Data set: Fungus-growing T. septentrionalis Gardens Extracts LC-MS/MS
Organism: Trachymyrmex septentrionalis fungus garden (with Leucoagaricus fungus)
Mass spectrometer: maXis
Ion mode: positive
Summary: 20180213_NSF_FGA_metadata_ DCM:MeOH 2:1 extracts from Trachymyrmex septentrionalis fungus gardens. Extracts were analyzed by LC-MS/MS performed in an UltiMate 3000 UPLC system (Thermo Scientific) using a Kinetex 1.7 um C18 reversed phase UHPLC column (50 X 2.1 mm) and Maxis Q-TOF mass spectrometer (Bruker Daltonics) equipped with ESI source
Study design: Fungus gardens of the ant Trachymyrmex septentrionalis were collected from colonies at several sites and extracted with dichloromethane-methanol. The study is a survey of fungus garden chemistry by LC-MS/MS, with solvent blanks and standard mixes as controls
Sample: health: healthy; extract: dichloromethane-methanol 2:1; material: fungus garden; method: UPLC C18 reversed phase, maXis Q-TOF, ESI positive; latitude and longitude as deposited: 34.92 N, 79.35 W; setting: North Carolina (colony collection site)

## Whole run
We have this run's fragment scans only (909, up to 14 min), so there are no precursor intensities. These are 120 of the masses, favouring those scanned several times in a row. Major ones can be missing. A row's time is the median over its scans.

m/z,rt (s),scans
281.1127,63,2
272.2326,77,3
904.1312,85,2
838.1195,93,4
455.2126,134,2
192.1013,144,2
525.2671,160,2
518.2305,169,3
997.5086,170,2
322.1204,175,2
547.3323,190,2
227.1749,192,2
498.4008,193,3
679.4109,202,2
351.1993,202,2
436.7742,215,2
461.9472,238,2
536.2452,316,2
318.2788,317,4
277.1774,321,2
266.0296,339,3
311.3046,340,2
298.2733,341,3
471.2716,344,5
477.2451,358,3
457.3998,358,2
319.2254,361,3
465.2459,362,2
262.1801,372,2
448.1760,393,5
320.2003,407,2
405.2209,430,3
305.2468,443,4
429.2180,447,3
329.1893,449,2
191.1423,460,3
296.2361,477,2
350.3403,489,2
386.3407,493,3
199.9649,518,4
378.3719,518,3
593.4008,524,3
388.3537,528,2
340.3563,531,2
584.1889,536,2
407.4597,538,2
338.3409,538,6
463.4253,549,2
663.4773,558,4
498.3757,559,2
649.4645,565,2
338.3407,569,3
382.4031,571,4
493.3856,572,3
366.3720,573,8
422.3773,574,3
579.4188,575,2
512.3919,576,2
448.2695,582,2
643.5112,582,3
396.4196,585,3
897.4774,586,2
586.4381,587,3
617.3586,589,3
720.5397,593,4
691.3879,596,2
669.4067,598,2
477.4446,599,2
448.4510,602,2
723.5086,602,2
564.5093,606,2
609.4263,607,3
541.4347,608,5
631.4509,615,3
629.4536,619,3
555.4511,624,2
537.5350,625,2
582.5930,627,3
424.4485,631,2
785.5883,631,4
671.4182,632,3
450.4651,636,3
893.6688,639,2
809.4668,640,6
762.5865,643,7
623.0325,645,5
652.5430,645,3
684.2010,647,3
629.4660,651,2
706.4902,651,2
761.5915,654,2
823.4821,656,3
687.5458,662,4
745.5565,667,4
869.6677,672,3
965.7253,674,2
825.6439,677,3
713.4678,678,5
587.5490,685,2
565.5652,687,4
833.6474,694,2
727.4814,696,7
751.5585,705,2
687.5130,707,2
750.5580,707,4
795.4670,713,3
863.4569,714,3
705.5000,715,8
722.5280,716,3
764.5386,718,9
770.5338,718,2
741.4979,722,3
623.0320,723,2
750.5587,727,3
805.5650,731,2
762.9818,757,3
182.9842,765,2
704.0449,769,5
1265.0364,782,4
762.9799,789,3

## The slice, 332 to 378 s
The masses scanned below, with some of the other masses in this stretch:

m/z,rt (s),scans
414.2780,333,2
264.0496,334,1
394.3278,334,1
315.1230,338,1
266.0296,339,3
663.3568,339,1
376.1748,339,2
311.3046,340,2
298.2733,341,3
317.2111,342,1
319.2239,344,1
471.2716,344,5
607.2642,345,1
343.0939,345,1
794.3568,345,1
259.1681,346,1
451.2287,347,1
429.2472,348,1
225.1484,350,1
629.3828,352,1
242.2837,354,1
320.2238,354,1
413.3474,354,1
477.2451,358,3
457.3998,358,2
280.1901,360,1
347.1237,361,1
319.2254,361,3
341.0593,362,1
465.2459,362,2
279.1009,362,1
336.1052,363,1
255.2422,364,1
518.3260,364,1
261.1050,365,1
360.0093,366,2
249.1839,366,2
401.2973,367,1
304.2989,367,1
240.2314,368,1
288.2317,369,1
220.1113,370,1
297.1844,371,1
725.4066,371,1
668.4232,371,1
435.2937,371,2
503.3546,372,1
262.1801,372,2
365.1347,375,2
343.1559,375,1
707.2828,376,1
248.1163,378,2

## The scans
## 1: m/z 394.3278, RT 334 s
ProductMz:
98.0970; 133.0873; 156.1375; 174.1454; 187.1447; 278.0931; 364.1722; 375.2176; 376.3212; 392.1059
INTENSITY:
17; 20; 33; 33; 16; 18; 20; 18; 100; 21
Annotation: By mass alone: 98.0970 C6H12N+.

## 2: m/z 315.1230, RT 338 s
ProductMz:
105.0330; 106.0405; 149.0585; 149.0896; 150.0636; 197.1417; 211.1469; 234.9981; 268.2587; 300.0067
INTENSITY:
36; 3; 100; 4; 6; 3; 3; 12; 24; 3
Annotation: [M+H]+ of C18H18O5; best candidate, uncertain: Diethylene glycol dibenzoate, O=C(OCCOCCOC(=O)c1ccccc1)c1ccccc1.

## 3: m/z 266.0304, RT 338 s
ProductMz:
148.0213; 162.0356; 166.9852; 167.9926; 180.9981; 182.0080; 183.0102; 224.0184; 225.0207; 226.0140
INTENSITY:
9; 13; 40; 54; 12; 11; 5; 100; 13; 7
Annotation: Likely 3-(1,3-Benzothiazol-2-ylthio)pentane-2,4-dione, CC(=O)C(Sc1nc2ccccc2s1)C(C)=O (C12H11NO2S2, [M+H]+).
Peak assignments:
- 148.0213 = C8H6NS+ (C4H6O2S lost)
- 166.9852 = C7H5NS2+•
- 167.9926 = C7H6NS2+ (*Sc1nc2ccccc2s1)
- 182.0080 = C8H8NS2+ (C4H4O2 lost)
- 224.0184 = C10H10NOS2+ (C2H2O lost)
Ranked candidates for C12H11NO2S2 [M+H]+:
- 3-(1,3-Benzothiazol-2-ylthio)pentane-2,4-dione, CC(=O)C(Sc1nc2ccccc2s1)C(C)=O, p=0.73
- not listed, p=0.27

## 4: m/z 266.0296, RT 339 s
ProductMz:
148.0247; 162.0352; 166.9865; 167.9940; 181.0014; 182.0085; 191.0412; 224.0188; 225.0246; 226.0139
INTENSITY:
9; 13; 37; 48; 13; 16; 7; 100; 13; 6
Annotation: Likely 3-(1,3-Benzothiazol-2-ylthio)pentane-2,4-dione, CC(=O)C(Sc1nc2ccccc2s1)C(C)=O (C12H11NO2S2, [M+H]+).
Peak assignments:
- 166.9865 = C7H5NS2+•
- 167.9940 = C7H6NS2+ (*Sc1nc2ccccc2s1)
- 181.0014 = C8H7NS2+•
- 182.0085 = C8H8NS2+ (C4H4O2 lost)
- 224.0188 = C10H10NOS2+ (C2H2O lost)
Ranked candidates for C12H11NO2S2 [M+H]+:
- 3-(1,3-Benzothiazol-2-ylthio)pentane-2,4-dione, CC(=O)C(Sc1nc2ccccc2s1)C(C)=O, p=0.74
- not listed, p=0.26

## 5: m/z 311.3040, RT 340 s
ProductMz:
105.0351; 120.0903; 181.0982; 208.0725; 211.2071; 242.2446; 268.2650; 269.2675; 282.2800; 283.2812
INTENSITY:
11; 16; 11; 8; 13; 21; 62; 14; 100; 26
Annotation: Ion formula probably C19H39N2O+.
Peak assignments:
- 211.2071 = C14H27O+ (C5H12N2 lost)
- 268.2650 = C17H34NO+ (C2H5N lost)
- 282.2800 = C18H36NO+ (CH3N lost)

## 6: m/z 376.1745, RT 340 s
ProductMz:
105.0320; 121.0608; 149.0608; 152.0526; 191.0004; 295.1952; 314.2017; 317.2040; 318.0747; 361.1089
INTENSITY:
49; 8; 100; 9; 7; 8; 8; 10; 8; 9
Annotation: [M+NH4]+ of C20H22O6; best candidate, uncertain: Triethylene glycol dibenzoate, O=C(OCCOCCOCCOC(=O)c1ccccc1)c1ccccc1.
Peak assignments:
- 149.0608 = C9H9O2+
Ranked candidates for C20H22O6 [M+NH4]+:
- Triethylene glycol dibenzoate, O=C(OCCOCCOCCOC(=O)c1ccccc1)c1ccccc1, p=0.54
- not listed, p=0.46

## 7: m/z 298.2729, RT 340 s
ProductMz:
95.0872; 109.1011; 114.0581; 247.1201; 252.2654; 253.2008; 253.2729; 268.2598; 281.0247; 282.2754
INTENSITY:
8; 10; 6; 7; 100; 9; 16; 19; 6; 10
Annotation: Composition C18H36NO2+; not identified further.

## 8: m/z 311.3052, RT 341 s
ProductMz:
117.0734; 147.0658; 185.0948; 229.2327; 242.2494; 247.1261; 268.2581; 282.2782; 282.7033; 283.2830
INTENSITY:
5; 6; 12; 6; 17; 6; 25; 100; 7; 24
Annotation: Ion C19H39N2O+, likely [M+H]+ of C19H38N2O; structure open.
Peak assignments:
- 242.2494 = C15H32NO+ (C4H7N lost)
- 282.2782 = C18H36NO+ (CH3N lost)

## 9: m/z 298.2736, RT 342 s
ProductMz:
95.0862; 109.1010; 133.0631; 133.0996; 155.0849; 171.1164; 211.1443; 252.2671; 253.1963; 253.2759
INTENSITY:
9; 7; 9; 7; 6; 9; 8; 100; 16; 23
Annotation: Ion C18H36NO2+, likely [M+H]+ of C18H35NO2; structure open. Class: Carboxylic acids and derivatives.
Peak assignments:
- 95.0862 = C7H11+
- 109.1010 = C8H13+ (C10H23NO2 lost)
- 252.2671 = C17H34N+ (CH2O2 lost)

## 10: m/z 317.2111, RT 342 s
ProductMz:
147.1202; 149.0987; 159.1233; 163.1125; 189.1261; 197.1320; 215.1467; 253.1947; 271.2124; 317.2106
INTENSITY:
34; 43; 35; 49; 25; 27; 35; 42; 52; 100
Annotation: Ion C20H29O3+, likely [M+H]+ of C20H28O3; structure open. Some main peaks are unassigned, so the spectrum may be mixed.

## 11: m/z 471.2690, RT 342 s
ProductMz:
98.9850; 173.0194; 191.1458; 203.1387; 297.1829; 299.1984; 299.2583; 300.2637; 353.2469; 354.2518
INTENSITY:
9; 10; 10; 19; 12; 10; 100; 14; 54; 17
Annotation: Tentatively the lipid LPG 15:0 (C21H43O9P, [M+H]+). A better scan would help confirm this.
Peak assignments:
- 98.9850 = H4O4P+
- 297.1829 = C13H30O5P+ (C8H14O4 lost)
- 299.1984 = C13H32O5P+ (C8H12O4 lost)
- 299.2583 = C18H35O3+ (C3H9O6P lost)
- 353.2469 = C17H38O5P+ (C4H6O4 lost)

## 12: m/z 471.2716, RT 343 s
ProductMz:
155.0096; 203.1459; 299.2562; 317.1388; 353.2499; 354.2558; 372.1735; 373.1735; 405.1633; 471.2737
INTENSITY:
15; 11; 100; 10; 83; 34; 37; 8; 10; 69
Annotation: Likely the lipid LPG 15:0 (C21H43O9P, [M+H]+). A better scan would help confirm this.
Peak assignments:
- 155.0096 = C3H8O5P+
- 299.2562 = C18H35O3+ (C3H9O6P lost)
- 317.1388 = C11H26O8P+ (C10H18O lost)
- 471.2737 = C21H44O9P+ (precursor)

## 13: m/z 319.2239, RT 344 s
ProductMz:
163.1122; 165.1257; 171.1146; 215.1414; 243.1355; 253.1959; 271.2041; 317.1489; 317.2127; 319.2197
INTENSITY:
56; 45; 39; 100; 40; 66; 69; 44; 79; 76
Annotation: Unknown.

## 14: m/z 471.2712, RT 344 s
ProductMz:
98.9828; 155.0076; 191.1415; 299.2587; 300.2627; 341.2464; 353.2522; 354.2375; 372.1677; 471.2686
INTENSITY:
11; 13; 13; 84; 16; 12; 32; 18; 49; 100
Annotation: Composition C21H44O9P+; not identified further. A better scan would help confirm this.

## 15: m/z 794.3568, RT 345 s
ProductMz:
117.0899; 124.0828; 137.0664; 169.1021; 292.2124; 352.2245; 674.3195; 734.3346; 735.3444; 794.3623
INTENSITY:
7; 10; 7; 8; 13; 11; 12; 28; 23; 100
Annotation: Losses from the precursor: C2H4O2 to 734.3346. By mass alone: 169.1021 C13H13+.

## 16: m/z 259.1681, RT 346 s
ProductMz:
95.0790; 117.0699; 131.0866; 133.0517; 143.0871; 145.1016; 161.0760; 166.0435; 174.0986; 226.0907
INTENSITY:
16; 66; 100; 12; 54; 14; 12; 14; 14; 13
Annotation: Ion C17H23O2+, likely [M+H]+ of C17H22O2; structure open.

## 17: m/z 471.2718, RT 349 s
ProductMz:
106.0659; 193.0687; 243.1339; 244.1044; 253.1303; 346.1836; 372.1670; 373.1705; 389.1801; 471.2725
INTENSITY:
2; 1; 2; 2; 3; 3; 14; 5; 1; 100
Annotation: Ion formula probably C21H44O9P+. A better scan would help confirm this.

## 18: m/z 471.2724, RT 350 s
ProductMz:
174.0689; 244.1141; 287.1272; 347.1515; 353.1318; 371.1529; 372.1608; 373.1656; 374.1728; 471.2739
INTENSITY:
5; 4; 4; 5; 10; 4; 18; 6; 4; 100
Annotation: Ion formula probably C21H44O9P+. A better scan would help confirm this.

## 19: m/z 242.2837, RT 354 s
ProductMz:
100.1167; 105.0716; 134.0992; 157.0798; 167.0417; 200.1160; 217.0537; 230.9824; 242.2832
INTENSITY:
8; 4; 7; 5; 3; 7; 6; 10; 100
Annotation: Ion formula probably C16H36N+.

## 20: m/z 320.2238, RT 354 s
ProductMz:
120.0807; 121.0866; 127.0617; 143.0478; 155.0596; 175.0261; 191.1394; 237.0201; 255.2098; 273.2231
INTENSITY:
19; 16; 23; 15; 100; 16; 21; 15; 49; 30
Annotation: By mass alone: 121.0866 C5H13O3+, 120.0807 C8H10N+. Possible markers: 120.0807 (phenylalanine immonium).

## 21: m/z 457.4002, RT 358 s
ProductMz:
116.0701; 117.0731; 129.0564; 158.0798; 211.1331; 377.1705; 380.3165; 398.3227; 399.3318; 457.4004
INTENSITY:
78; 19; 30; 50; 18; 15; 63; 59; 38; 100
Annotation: By mass alone: 116.0701 C5H10NO2+.

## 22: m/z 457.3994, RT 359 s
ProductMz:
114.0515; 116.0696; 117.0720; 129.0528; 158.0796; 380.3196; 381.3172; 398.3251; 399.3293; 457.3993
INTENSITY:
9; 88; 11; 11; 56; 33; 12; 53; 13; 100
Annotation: Losses from the precursor: C3H9N to 398.3251. By mass alone: 116.0696 C5H10NO2+.

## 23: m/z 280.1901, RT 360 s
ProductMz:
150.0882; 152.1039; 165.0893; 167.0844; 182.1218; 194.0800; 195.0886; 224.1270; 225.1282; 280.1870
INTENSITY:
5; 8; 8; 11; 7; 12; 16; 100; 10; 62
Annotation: Losses from the precursor: C4H8 to 224.1270. Candidate ion formulas, none certain: C16H26NO3+, score 0.74. If right, neutral C16H25NO3, [M+H]+. Assuming C16H26NO3+: fragments: 224.1270 C12H18NO3+, 194.0800 C10H12NO3+, 167.0844 C13H11+. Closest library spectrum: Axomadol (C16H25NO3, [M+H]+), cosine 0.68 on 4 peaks; too weak to name it.

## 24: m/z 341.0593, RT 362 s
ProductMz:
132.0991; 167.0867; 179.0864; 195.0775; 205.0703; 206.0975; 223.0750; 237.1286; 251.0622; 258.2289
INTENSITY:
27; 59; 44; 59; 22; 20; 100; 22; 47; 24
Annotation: Ion formula probably C20H14NaO2S+. This ion alone may not settle the call. Some main peaks are unassigned, so the spectrum may be mixed.

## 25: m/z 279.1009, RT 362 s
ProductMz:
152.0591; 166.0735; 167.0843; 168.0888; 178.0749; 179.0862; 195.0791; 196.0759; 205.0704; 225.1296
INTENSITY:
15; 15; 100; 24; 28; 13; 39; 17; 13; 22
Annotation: Composition C18H15O3+; not identified further. Some main peaks are unassigned, so the spectrum may be mixed.

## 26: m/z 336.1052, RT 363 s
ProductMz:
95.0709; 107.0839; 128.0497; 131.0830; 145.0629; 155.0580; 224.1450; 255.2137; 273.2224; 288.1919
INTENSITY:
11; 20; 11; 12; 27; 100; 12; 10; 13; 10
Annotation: By mass alone: 128.0497 C9H6N+.

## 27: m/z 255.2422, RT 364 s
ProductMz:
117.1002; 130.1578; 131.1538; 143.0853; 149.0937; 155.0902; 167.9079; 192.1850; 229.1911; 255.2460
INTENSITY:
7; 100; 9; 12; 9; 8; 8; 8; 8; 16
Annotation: By mass alone: 131.1538 C7H19N2+.

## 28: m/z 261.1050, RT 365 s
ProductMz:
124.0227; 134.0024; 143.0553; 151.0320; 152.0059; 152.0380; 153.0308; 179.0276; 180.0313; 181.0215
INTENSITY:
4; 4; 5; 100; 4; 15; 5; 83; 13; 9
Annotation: Candidate ion formulas, none certain: C14H17N2OS+, score 0.19.

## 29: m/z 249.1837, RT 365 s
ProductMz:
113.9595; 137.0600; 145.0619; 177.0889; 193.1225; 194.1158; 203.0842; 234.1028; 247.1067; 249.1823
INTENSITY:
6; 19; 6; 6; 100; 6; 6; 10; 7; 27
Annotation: Ion formula probably C16H25O2+.
Peak assignments:
- 137.0600 = C8H9O2+ (C8H16 lost)
- 193.1225 = C12H17O2+ (C4H8 lost)
- 249.1823 = C16H25O2+ (precursor)

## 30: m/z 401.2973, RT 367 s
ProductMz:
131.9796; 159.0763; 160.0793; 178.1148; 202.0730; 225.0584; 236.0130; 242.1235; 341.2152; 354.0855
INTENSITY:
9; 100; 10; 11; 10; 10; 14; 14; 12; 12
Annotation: No confident match or formula.

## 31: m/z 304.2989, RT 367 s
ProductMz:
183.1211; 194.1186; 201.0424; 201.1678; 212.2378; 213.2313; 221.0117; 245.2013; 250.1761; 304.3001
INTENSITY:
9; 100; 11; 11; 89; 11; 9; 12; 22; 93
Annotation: Ion formula probably C21H38N+.

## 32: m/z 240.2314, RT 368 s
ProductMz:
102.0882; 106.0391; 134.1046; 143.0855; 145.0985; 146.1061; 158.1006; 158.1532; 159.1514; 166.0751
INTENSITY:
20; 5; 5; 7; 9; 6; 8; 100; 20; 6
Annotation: Ion formula probably C15H30NO+.
Peak assignments:
- 158.1532 = C9H20NO+ (C6H10 lost)

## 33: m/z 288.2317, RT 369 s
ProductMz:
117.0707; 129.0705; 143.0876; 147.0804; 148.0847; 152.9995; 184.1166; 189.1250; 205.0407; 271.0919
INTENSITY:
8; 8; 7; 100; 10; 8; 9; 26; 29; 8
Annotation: Ion formula probably C19H30NO+.
Peak assignments:
- 117.0707 = C9H9+ (C10H21NO lost)
- 129.0705 = C10H9+ (C9H21NO lost)
- 147.0804 = C10H11O+ (C9H19N lost)

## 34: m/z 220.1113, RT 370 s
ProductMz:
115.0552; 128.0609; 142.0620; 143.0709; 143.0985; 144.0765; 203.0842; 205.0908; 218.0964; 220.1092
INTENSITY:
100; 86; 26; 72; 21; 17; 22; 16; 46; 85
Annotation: Losses from the precursor: NH3 to 203.0842. By mass alone: 115.0552 C9H7+.

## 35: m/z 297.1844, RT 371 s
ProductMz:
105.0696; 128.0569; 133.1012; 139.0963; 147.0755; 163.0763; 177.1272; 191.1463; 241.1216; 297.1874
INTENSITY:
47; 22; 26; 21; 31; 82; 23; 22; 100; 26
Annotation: Ion C20H25O2+, likely [M+H]+ of C20H24O2; structure open.
Peak assignments:
- 105.0696 = C8H9+ (C12H16O2 lost)
- 133.1012 = C10H13+ (C10H12O2 lost)
- 163.0763 = C10H11O2+ (C10H14 lost)
- 177.1272 = C12H17O+ (C8H8O lost)
- 241.1216 = C16H17O2+ (C4H8 lost)
- 297.1874 = C20H25O2+ (precursor)

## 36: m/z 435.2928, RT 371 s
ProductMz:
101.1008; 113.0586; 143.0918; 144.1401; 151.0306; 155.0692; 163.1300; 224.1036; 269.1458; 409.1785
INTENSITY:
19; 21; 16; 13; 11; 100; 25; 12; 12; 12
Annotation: Ion formula probably C22H43O8+. A better scan would help confirm this. Some main peaks are unassigned, so the spectrum may be mixed.

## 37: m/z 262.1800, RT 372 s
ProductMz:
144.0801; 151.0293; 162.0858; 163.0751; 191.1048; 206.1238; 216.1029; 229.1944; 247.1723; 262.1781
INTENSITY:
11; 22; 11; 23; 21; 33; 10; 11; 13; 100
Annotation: Ion C16H24NO2+, likely [M+H]+ of C16H23NO2; structure open.

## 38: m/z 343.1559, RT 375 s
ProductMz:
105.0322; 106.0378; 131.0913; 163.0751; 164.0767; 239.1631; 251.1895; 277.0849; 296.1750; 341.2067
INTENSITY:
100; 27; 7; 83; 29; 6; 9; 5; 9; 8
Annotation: Ion formula probably C20H23O5+.

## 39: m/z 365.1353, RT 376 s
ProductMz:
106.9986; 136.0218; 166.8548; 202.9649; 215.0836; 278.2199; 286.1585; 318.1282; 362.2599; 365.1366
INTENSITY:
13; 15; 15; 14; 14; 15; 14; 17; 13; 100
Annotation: Ion formula probably C20H22NaO5+. This ion alone may not settle the call. Some main peaks are unassigned, so the spectrum may be mixed.

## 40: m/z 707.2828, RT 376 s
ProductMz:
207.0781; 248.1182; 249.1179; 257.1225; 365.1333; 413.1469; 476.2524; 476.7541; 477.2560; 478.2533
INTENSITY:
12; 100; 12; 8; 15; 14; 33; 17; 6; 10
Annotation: [2M+Na]+ of C20H22O5; a weak lead is Di(propylene glycol) dibenzoate, CC(COCC(C)OC(=O)c1ccccc1)OC(=O)c1ccccc1 or something close to it. This ion alone may not settle the call.
Peak assignments:
- 207.0781 = C13H12NaO+
- 257.1225 = C9H21O8+
- 413.1469 = C19H25O10+

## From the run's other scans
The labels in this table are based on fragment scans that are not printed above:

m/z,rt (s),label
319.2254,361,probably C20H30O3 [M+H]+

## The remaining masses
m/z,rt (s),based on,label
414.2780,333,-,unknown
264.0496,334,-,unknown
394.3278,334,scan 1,unknown
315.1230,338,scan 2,"tentatively Diethylene glycol dibenzoate, C18H18O5 [M+H]+, usually a lab contaminant"
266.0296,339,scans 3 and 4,"likely 3-(1,3-Benzothiazol-2-ylthio)pentane-2,4-dione, C12H11NO2S2 [M+H]+, usually a lab contaminant"
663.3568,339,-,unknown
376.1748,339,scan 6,"tentatively Triethylene glycol dibenzoate, C20H22O6 [M+NH4]+, usually a lab contaminant"
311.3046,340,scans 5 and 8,probably C19H38N2O [M+H]+
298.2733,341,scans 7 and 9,probably C18H35NO2 [M+H]+
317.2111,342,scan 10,probably C20H28O3 [M+H]+ (the spectrum may be mixed)
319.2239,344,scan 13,unknown
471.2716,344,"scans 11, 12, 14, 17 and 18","likely LPG 15:0, C21H43O9P [M+H]+"
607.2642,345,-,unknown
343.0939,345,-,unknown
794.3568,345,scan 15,unknown
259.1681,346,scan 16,probably C17H22O2 [M+H]+
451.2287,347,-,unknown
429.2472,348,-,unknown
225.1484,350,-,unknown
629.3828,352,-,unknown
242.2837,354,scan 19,tentatively C16H36N+
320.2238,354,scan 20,unknown
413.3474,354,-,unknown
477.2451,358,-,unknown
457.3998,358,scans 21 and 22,unknown
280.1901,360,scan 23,unknown
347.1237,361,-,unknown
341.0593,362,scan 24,tentatively C20H14NaO2S+ (the spectrum may be mixed)
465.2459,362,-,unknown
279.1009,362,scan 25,probably C18H15O3+ (the spectrum may be mixed)
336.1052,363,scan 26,unknown
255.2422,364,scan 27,unknown
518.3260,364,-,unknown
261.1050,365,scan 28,unknown
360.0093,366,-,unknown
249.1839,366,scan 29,tentatively C16H25O2+
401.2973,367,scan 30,unknown
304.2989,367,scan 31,tentatively C21H38N+
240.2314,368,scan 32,tentatively C15H30NO+
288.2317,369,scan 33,tentatively C19H30NO+
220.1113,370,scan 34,unknown
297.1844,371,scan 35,probably C20H24O2 [M+H]+
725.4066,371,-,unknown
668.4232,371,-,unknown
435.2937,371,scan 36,tentatively C22H43O8+ (the spectrum may be mixed)
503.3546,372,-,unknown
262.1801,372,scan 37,probably C16H23NO2 [M+H]+
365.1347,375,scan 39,tentatively C20H22NaO5+ (the spectrum may be mixed)
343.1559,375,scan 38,tentatively C20H23O5+
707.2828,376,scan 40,"tentatively Di(propylene glycol) dibenzoate or an isomer, C20H22O5 [2M+Na]+, usually a lab contaminant"
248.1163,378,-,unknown